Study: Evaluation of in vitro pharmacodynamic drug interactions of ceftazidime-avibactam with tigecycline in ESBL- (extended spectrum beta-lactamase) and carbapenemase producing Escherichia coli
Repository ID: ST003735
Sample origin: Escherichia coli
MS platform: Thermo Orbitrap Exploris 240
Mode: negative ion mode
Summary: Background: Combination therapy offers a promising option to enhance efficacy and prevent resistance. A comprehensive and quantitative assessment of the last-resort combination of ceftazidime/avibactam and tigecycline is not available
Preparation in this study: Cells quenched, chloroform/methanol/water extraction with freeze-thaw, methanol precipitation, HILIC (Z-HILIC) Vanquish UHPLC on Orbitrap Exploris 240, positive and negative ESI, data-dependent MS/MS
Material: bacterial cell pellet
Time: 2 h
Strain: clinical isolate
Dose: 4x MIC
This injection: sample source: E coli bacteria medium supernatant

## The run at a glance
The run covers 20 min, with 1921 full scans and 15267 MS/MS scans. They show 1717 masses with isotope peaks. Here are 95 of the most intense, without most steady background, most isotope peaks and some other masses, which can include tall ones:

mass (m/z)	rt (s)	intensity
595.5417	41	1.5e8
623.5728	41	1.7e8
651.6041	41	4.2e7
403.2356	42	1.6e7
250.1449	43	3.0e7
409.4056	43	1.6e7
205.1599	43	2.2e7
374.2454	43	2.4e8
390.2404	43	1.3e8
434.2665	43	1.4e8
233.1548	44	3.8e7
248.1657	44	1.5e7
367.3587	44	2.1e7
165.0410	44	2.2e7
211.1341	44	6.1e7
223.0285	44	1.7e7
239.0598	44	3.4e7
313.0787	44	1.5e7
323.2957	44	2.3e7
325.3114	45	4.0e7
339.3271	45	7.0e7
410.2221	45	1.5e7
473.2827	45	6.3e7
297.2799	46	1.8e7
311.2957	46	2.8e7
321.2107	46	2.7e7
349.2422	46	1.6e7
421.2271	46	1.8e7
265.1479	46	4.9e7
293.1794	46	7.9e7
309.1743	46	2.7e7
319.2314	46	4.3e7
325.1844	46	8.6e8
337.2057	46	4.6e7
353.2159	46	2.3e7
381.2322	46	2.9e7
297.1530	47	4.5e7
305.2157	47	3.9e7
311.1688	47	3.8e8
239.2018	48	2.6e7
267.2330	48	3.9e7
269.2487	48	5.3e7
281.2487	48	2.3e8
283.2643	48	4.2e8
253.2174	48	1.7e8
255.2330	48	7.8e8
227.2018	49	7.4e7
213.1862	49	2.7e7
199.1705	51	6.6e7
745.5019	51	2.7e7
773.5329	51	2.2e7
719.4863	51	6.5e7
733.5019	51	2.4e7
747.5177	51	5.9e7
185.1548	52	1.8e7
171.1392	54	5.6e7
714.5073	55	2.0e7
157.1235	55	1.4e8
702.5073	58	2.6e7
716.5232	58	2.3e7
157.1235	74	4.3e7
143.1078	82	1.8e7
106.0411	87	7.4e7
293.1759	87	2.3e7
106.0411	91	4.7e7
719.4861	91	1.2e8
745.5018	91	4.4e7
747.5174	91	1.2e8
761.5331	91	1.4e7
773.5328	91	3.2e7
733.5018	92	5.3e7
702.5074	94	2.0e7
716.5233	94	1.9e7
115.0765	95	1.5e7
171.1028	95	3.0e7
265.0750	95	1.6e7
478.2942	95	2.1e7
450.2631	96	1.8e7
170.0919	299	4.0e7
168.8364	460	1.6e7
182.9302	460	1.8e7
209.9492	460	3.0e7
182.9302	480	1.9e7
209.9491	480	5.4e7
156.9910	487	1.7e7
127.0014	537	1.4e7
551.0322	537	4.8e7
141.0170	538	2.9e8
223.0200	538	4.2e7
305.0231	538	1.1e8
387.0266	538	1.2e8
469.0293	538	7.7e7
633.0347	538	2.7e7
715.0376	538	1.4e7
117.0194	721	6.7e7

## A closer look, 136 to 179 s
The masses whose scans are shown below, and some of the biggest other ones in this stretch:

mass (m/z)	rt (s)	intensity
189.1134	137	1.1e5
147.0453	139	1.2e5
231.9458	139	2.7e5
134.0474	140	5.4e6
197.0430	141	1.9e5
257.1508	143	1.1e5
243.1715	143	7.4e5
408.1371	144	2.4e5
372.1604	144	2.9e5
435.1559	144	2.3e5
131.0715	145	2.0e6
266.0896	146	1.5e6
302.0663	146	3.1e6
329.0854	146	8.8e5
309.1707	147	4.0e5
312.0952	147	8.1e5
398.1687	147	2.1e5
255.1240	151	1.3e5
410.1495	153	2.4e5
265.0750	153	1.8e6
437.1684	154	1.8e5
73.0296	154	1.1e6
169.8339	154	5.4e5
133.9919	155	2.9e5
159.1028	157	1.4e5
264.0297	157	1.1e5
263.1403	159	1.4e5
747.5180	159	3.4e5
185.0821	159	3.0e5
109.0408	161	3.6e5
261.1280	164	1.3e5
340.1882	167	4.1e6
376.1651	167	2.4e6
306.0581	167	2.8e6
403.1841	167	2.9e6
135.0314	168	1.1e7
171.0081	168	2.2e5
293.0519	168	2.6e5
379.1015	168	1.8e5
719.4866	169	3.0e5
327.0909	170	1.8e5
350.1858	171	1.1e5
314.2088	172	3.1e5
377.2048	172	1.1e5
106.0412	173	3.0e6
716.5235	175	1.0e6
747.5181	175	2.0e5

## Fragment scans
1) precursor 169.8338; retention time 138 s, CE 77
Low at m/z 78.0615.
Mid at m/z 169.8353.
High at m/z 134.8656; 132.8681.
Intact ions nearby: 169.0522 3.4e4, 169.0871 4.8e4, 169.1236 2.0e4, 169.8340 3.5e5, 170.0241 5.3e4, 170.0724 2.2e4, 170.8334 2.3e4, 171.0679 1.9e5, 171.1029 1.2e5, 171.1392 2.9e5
Reads as inorganic or metal-containing ion. A better scan would help confirm this. Estimated probability 0.78.

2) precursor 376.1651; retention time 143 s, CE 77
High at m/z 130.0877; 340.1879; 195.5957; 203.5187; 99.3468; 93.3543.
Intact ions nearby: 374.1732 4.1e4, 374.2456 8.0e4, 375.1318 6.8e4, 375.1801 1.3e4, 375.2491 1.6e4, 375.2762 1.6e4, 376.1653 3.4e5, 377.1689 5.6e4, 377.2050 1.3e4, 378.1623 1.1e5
Composition C16H27ClN3O5-; not identified further. This ion alone may not settle the call. Much of the strong signal is not assigned to this ion.

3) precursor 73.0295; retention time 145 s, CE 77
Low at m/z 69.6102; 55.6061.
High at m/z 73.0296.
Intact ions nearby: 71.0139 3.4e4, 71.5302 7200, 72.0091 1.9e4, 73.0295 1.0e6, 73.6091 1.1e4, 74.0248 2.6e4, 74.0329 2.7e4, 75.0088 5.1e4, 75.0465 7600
Best ion formula, uncertain: C3H5O2-. A better scan would help confirm this.

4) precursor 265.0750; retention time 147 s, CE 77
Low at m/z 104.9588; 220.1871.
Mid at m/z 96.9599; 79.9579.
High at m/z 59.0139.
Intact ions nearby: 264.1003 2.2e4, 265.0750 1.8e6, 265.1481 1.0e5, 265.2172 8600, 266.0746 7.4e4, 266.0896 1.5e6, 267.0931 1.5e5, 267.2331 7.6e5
C10H17O6S-; most likely C10H18O6S as [M-H]-. No structure assigned. A better scan would help confirm this. Estimated probability 0.72.
Peaks: 59.0139 = C2H3O2- | 96.9599 = HO4S-

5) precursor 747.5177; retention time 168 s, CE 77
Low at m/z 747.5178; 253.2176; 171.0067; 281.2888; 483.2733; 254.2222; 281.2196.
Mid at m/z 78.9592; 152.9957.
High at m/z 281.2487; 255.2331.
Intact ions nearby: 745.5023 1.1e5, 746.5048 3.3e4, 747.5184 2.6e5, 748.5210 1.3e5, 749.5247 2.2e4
The fragments point to phosphatidylglycerol (or its isomer BMP): PG 16:0_18:1, C40H77O10P, [M-H]-.
Peaks: 78.9592 = O3P- | 152.9957 = C3H6O5P- | 255.2331 = C16H31O2- | 281.2487 = C18H33O2- | 747.5178 = precursor

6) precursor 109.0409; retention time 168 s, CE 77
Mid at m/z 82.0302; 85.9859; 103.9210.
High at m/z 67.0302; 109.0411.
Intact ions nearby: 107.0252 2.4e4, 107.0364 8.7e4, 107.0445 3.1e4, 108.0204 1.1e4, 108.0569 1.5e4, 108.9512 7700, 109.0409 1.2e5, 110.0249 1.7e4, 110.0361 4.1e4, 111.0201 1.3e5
C5H5N2O-; most likely C5H6N2O as [M-H]-. No structure assigned. Estimated probability 0.99.
Peaks: 67.0302 = C3H3N2- (C2H2O lost) | 82.0302 = C4H4NO- (HCN lost) | 109.0411 = precursor
Chance of each structure for C5H6N2O [M-H]-: 1-Acetylimidazole, CC(=O)n1ccnc1 (34%) | N-(1-cyanoethenyl)acetamide, C=C(C#N)NC(C)=O (3%) | not listed (63%)

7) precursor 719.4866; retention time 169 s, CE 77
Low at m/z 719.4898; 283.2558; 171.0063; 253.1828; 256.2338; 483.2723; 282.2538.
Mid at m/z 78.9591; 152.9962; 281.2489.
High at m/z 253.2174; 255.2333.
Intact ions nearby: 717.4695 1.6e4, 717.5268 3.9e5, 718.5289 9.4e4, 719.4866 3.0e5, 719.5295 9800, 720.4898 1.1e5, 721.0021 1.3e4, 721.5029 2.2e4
Lipid: PG 16:0_16:1 (C38H73O10P, [M-H]-).
Peaks: 78.9591 = O3P- | 152.9962 = C3H6O5P- | 253.2174 = C16H29O2- | 255.2333 = C16H31O2- | 281.2489 = C18H33O2- | 719.4898 = precursor

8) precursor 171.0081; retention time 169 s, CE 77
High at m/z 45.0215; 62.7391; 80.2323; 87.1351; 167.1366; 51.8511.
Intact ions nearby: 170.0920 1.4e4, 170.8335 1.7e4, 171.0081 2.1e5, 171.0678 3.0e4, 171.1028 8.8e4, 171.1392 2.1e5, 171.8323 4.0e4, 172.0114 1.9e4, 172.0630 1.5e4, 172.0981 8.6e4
Composition C5H4ClN4O-; not identified further. This ion alone may not settle the call. The spectrum may be mixed.

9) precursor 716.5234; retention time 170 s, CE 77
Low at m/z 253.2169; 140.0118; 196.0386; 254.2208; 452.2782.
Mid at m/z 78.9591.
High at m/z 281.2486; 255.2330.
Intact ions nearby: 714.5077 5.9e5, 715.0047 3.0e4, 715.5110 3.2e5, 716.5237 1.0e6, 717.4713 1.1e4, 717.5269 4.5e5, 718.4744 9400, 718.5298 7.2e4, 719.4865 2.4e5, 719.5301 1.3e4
Lipid: PE 16:0_18:1 (C39H76NO8P, [M-H]-).
Peaks: 78.9591 = O3P- | 140.0118 = C2H7NO4P- | 253.2169 = C16H29O2- | 255.2330 = C16H31O2- | 281.2486 = C18H33O2-

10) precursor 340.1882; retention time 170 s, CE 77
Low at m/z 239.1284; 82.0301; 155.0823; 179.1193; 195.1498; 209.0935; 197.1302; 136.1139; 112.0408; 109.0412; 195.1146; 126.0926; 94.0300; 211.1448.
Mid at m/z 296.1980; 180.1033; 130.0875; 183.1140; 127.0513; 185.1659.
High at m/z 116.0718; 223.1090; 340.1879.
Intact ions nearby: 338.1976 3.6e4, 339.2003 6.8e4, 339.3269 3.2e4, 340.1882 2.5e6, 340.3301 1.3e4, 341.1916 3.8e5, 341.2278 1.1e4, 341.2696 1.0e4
This mass peaks at the same time as that of scan 2, and the two masses fit one molecule, C16H27N3O5, as [M+Cl]- there and [M-H]- here. The ion is then C16H26N3O5-.
Peaks: 82.0301 = C4H4NO- | 112.0408 = C5H6NO2- | 116.0718 = C5H10NO2- | 127.0513 = C5H7N2O2- | 130.0875 = C6H12NO2- | 136.1139 = C9H14N- | 155.0823 = C7H11N2O2- | 179.1193 = C10H15N2O- | 180.1033 = C10H14NO2- | 183.1140 = C9H15N2O2- | 185.1659 = C10H21N2O- | 195.1498 = C11H19N2O- | 197.1302 = C10H17N2O2- | 209.0935 = C10H13N2O3- | 223.1090 = C11H15N2O3- | 239.1284 = C13H19O4- | 296.1980 = C15H26N3O3- (CO2 lost) | 340.1879 = precursor

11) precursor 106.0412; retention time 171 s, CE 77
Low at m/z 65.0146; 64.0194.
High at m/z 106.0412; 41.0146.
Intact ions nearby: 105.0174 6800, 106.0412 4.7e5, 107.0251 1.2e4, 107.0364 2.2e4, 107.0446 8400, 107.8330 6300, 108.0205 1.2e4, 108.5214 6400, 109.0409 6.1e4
C5H4N3-; most likely C5H5N3 as [M-H]-. No structure assigned. Estimated probability 0.90.
Peaks: 64.0194 = C4H2N- (CH2N2 lost) | 65.0146 = C3HN2- (C2H3N lost) | 106.0412 = precursor
Chance of each structure for C5H5N3 [M-H]-: 5-ethynyl-1H-imidazol-2-amine, C#Cc1cnc(N)[nH]1 (11%) | CC(CC#N)=NC#N (in silico) (4%) | not listed (85%)

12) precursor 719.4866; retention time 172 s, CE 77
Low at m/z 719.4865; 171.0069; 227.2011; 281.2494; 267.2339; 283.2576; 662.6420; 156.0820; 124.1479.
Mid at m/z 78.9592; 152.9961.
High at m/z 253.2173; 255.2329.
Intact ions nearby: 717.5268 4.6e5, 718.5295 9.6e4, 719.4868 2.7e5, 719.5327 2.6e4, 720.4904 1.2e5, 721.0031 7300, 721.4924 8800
[M-H]- of PG 16:0_16:1, C38H73O10P (rule-based lipid annotation).
Peaks: 78.9592 = O3P- | 152.9961 = C3H6O5P- | 253.2173 = C16H29O2- | 255.2329 = C16H31O2- | 719.4865 = precursor

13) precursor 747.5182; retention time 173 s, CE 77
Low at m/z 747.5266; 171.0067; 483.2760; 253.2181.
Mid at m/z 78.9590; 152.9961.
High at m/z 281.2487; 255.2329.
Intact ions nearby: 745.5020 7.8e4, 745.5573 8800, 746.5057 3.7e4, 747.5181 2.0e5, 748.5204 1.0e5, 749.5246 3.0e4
PG 16:0_18:1, C40H77O10P, [M-H]-; phosphatidylglycerol (or its isomer BMP) by its class-specific fragments. Double-bond positions are not determined.
Peaks: 78.9590 = O3P- | 152.9961 = C3H6O5P- | 171.0067 = C3H8O6P- | 255.2329 = C16H31O2- | 281.2487 = C18H33O2- | 747.5266 = precursor

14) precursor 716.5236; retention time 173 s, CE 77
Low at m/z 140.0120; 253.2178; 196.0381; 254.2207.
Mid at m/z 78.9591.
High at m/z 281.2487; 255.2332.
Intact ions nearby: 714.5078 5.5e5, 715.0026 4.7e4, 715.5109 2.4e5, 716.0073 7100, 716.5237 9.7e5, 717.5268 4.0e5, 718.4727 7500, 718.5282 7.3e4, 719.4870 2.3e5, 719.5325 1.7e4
phosphatidylethanolamine; PE 16:0_18:1; C39H76NO8P; [M-H]-.
Peaks: 78.9591 = O3P- | 140.0120 = C2H7NO4P- | 253.2178 = C16H29O2- | 255.2332 = C16H31O2- | 281.2487 = C18H33O2-

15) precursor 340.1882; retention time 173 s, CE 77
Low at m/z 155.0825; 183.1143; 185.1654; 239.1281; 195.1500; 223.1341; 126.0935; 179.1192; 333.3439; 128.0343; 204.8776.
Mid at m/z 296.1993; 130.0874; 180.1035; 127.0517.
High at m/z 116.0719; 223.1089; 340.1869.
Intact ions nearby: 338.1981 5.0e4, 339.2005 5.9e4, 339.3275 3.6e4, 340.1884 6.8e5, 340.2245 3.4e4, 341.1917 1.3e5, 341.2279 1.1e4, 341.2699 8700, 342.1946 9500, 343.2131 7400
This mass peaks at the same time as that of scan 2, and together they fit one molecule, C16H27N3O5, as [M+Cl]- there and [M-H]- here. The ion is then C16H26N3O5-.
Peaks: 116.0719 = C5H10NO2- | 126.0935 = C7H12NO- | 127.0517 = C5H7N2O2- | 130.0874 = C6H12NO2- | 155.0825 = C7H11N2O2- | 180.1035 = C10H14NO2- | 183.1143 = C9H15N2O2- | 185.1654 = C10H21N2O- | 195.1500 = C11H19N2O- | 223.1089 = C11H15N2O3- | 223.1341 = C13H19O3- | 239.1281 = C13H19O4- | 296.1993 = C15H26N3O3- (CO2 lost) | 340.1869 = precursor

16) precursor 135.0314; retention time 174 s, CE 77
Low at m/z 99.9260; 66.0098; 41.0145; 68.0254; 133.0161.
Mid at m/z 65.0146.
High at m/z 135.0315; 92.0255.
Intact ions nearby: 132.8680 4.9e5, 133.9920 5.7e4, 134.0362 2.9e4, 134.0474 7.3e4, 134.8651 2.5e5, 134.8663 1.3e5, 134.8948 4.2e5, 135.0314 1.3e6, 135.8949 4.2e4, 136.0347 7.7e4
Composition C5H3N4O-; not identified further. Estimated probability 1.00. Class: Imidazopyrimidines.
Peaks: 65.0146 = C3HN2- (C2H2N2O lost) | 92.0255 = C4H2N3- (HNCO lost) | 135.0315 = precursor

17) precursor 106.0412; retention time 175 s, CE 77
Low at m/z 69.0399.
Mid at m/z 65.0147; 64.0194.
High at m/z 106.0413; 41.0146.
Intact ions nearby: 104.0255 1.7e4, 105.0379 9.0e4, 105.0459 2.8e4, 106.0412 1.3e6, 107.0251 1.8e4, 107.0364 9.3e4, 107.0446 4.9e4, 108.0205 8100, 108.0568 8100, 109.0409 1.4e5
C5H4N3-; most likely C5H5N3 as [M-H]-. No structure assigned. Estimated probability 0.90.
Peaks: 64.0194 = C4H2N- (CH2N2 lost) | 65.0147 = C3HN2- (C2H3N lost) | 106.0413 = precursor
Chance of each structure for C5H5N3 [M-H]-: 5-ethynyl-1H-imidazol-2-amine, C#Cc1cnc(N)[nH]1 (11%) | CC(CC#N)=NC#N (in silico) (4%) | not listed (85%)

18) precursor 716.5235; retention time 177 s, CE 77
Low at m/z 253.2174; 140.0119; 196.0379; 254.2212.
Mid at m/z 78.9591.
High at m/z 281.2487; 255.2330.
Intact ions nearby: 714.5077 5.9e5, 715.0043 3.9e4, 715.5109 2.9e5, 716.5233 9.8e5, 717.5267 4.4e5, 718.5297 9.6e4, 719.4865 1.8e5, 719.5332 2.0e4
Level 3: PE 16:0_18:1 | C39H76NO8P | [M-H]-.
Peaks: 78.9591 = O3P- | 140.0119 = C2H7NO4P- | 253.2174 = C16H29O2- | 255.2330 = C16H31O2- | 281.2487 = C18H33O2-

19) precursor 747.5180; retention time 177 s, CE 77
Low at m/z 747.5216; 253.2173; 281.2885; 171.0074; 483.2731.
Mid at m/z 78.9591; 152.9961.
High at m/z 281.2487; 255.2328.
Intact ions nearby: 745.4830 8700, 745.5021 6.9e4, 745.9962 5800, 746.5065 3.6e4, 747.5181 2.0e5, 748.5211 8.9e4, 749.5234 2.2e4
phosphatidylglycerol (or its isomer BMP); PG 16:0_18:1; C40H77O10P; [M-H]-. Double-bond positions are not determined.
Peaks: 78.9591 = O3P- | 152.9961 = C3H6O5P- | 255.2328 = C16H31O2- | 281.2487 = C18H33O2- | 747.5216 = precursor

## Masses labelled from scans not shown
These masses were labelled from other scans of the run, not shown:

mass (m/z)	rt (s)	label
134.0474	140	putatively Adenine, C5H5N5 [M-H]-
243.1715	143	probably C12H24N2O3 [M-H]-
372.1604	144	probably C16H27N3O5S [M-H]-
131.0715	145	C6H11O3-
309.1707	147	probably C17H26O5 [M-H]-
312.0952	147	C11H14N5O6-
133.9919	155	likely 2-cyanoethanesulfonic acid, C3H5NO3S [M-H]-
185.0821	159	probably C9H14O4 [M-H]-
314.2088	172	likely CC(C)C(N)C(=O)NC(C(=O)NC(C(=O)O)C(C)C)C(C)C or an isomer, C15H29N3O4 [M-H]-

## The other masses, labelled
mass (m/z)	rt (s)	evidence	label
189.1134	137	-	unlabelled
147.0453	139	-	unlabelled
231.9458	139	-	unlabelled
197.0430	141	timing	probably [M+NO3]- of the molecule that gives 134.0474 (putatively Adenine)
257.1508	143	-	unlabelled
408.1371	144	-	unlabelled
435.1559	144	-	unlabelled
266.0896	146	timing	probably [M-H]- of the molecule that gives 312.0952 (C10H13N5O4)
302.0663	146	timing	probably [M+Cl]- of the molecule that gives 312.0952 (C10H13N5O4)
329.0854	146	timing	probably [M+NO3]- of the molecule that gives 312.0952 (C10H13N5O4)
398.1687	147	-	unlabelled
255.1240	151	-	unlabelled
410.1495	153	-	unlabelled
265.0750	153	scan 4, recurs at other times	probably C10H18O6S [M-H]- (perhaps background, or a peak's tail)
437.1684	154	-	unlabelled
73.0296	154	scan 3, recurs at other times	tentatively C3H5O2- (perhaps background, or a peak's tail)
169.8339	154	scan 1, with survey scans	probably an isotope peak of 167.8369
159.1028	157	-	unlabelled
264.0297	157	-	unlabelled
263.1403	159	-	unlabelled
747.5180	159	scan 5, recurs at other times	PG 16:0_18:1 or its isomer BMP, C40H77O10P [M-H]- (perhaps background, or a peak's tail)
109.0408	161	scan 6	probably C5H6N2O [M-H]-
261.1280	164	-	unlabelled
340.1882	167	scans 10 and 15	C16H26N3O5-, which with 376.1651 and 403.1841 fits [M-H]- of C16H27N3O5
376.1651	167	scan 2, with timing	probably [M+Cl]- of the molecule that gives 340.1882 (C16H27N3O5)
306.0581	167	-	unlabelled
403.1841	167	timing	probably [M+NO3]- of the molecule that gives 340.1882 (C16H27N3O5)
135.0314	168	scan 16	C5H3N4O-, which with 171.0081 and 293.0519 fits [M-H]- of C5H4N4O
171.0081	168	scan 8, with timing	probably [M+Cl]- of the molecule that gives 135.0314 (C5H4N4O)
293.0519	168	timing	probably [2M+Na-2H]- of the molecule that gives 135.0314 (C5H4N4O)
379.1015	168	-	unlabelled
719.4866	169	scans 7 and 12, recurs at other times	PG 16:0_16:1 or its isomer BMP, C38H73O10P [M-H]- (perhaps background, or a peak's tail)
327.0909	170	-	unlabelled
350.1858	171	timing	probably [M+Cl]- of the molecule that gives 314.2088 (likely CC(C)C(N)C(=O)NC(C(=O)NC(C(=O)O)C(C)C)C(C)C or an isomer)
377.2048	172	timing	probably [M+NO3]- of the molecule that gives 314.2088 (likely CC(C)C(N)C(=O)NC(C(=O)NC(C(=O)O)C(C)C)C(C)C or an isomer)
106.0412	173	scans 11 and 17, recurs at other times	probably C5H5N3 [M-H]- (perhaps background, or a peak's tail)
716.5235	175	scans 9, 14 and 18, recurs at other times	PE 16:0_18:1, C39H76NO8P [M-H]- (perhaps background, or a peak's tail)
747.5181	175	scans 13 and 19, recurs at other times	PG 16:0_18:1 or its isomer BMP, C40H77O10P [M-H]- (perhaps background, or a peak's tail)

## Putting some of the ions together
- At 140 s, 2 masses probably come from one molecule, putatively Adenine (C5H5N5): 134.0474 [M-H]- and 197.0430 [M+NO3]-.
- At 147 s, 4 masses probably come from one molecule, C10H13N5O4: 312.0952 [M+HCOO]-, 266.0896 [M-H]-, 302.0663 [M+Cl]- and 329.0854 [M+NO3]-.
- At 167 s, 3 masses probably come from one molecule, C16H27N3O5: 340.1882 [M-H]-, 376.1651 [M+Cl]- and 403.1841 [M+NO3]-.
- At 168 s, 3 masses probably come from one molecule, C5H4N4O: 135.0314 [M-H]-, 171.0081 [M+Cl]- and 293.0519 [2M+Na-2H]-.
- At 172 s, 3 masses probably come from one molecule, likely CC(C)C(N)C(=O)NC(C(=O)NC(C(=O)O)C(C)C)C(C)C or an isomer (C15H29N3O4): 314.2088 [M-H]-, 350.1858 [M+Cl]- and 377.2048 [M+NO3]-.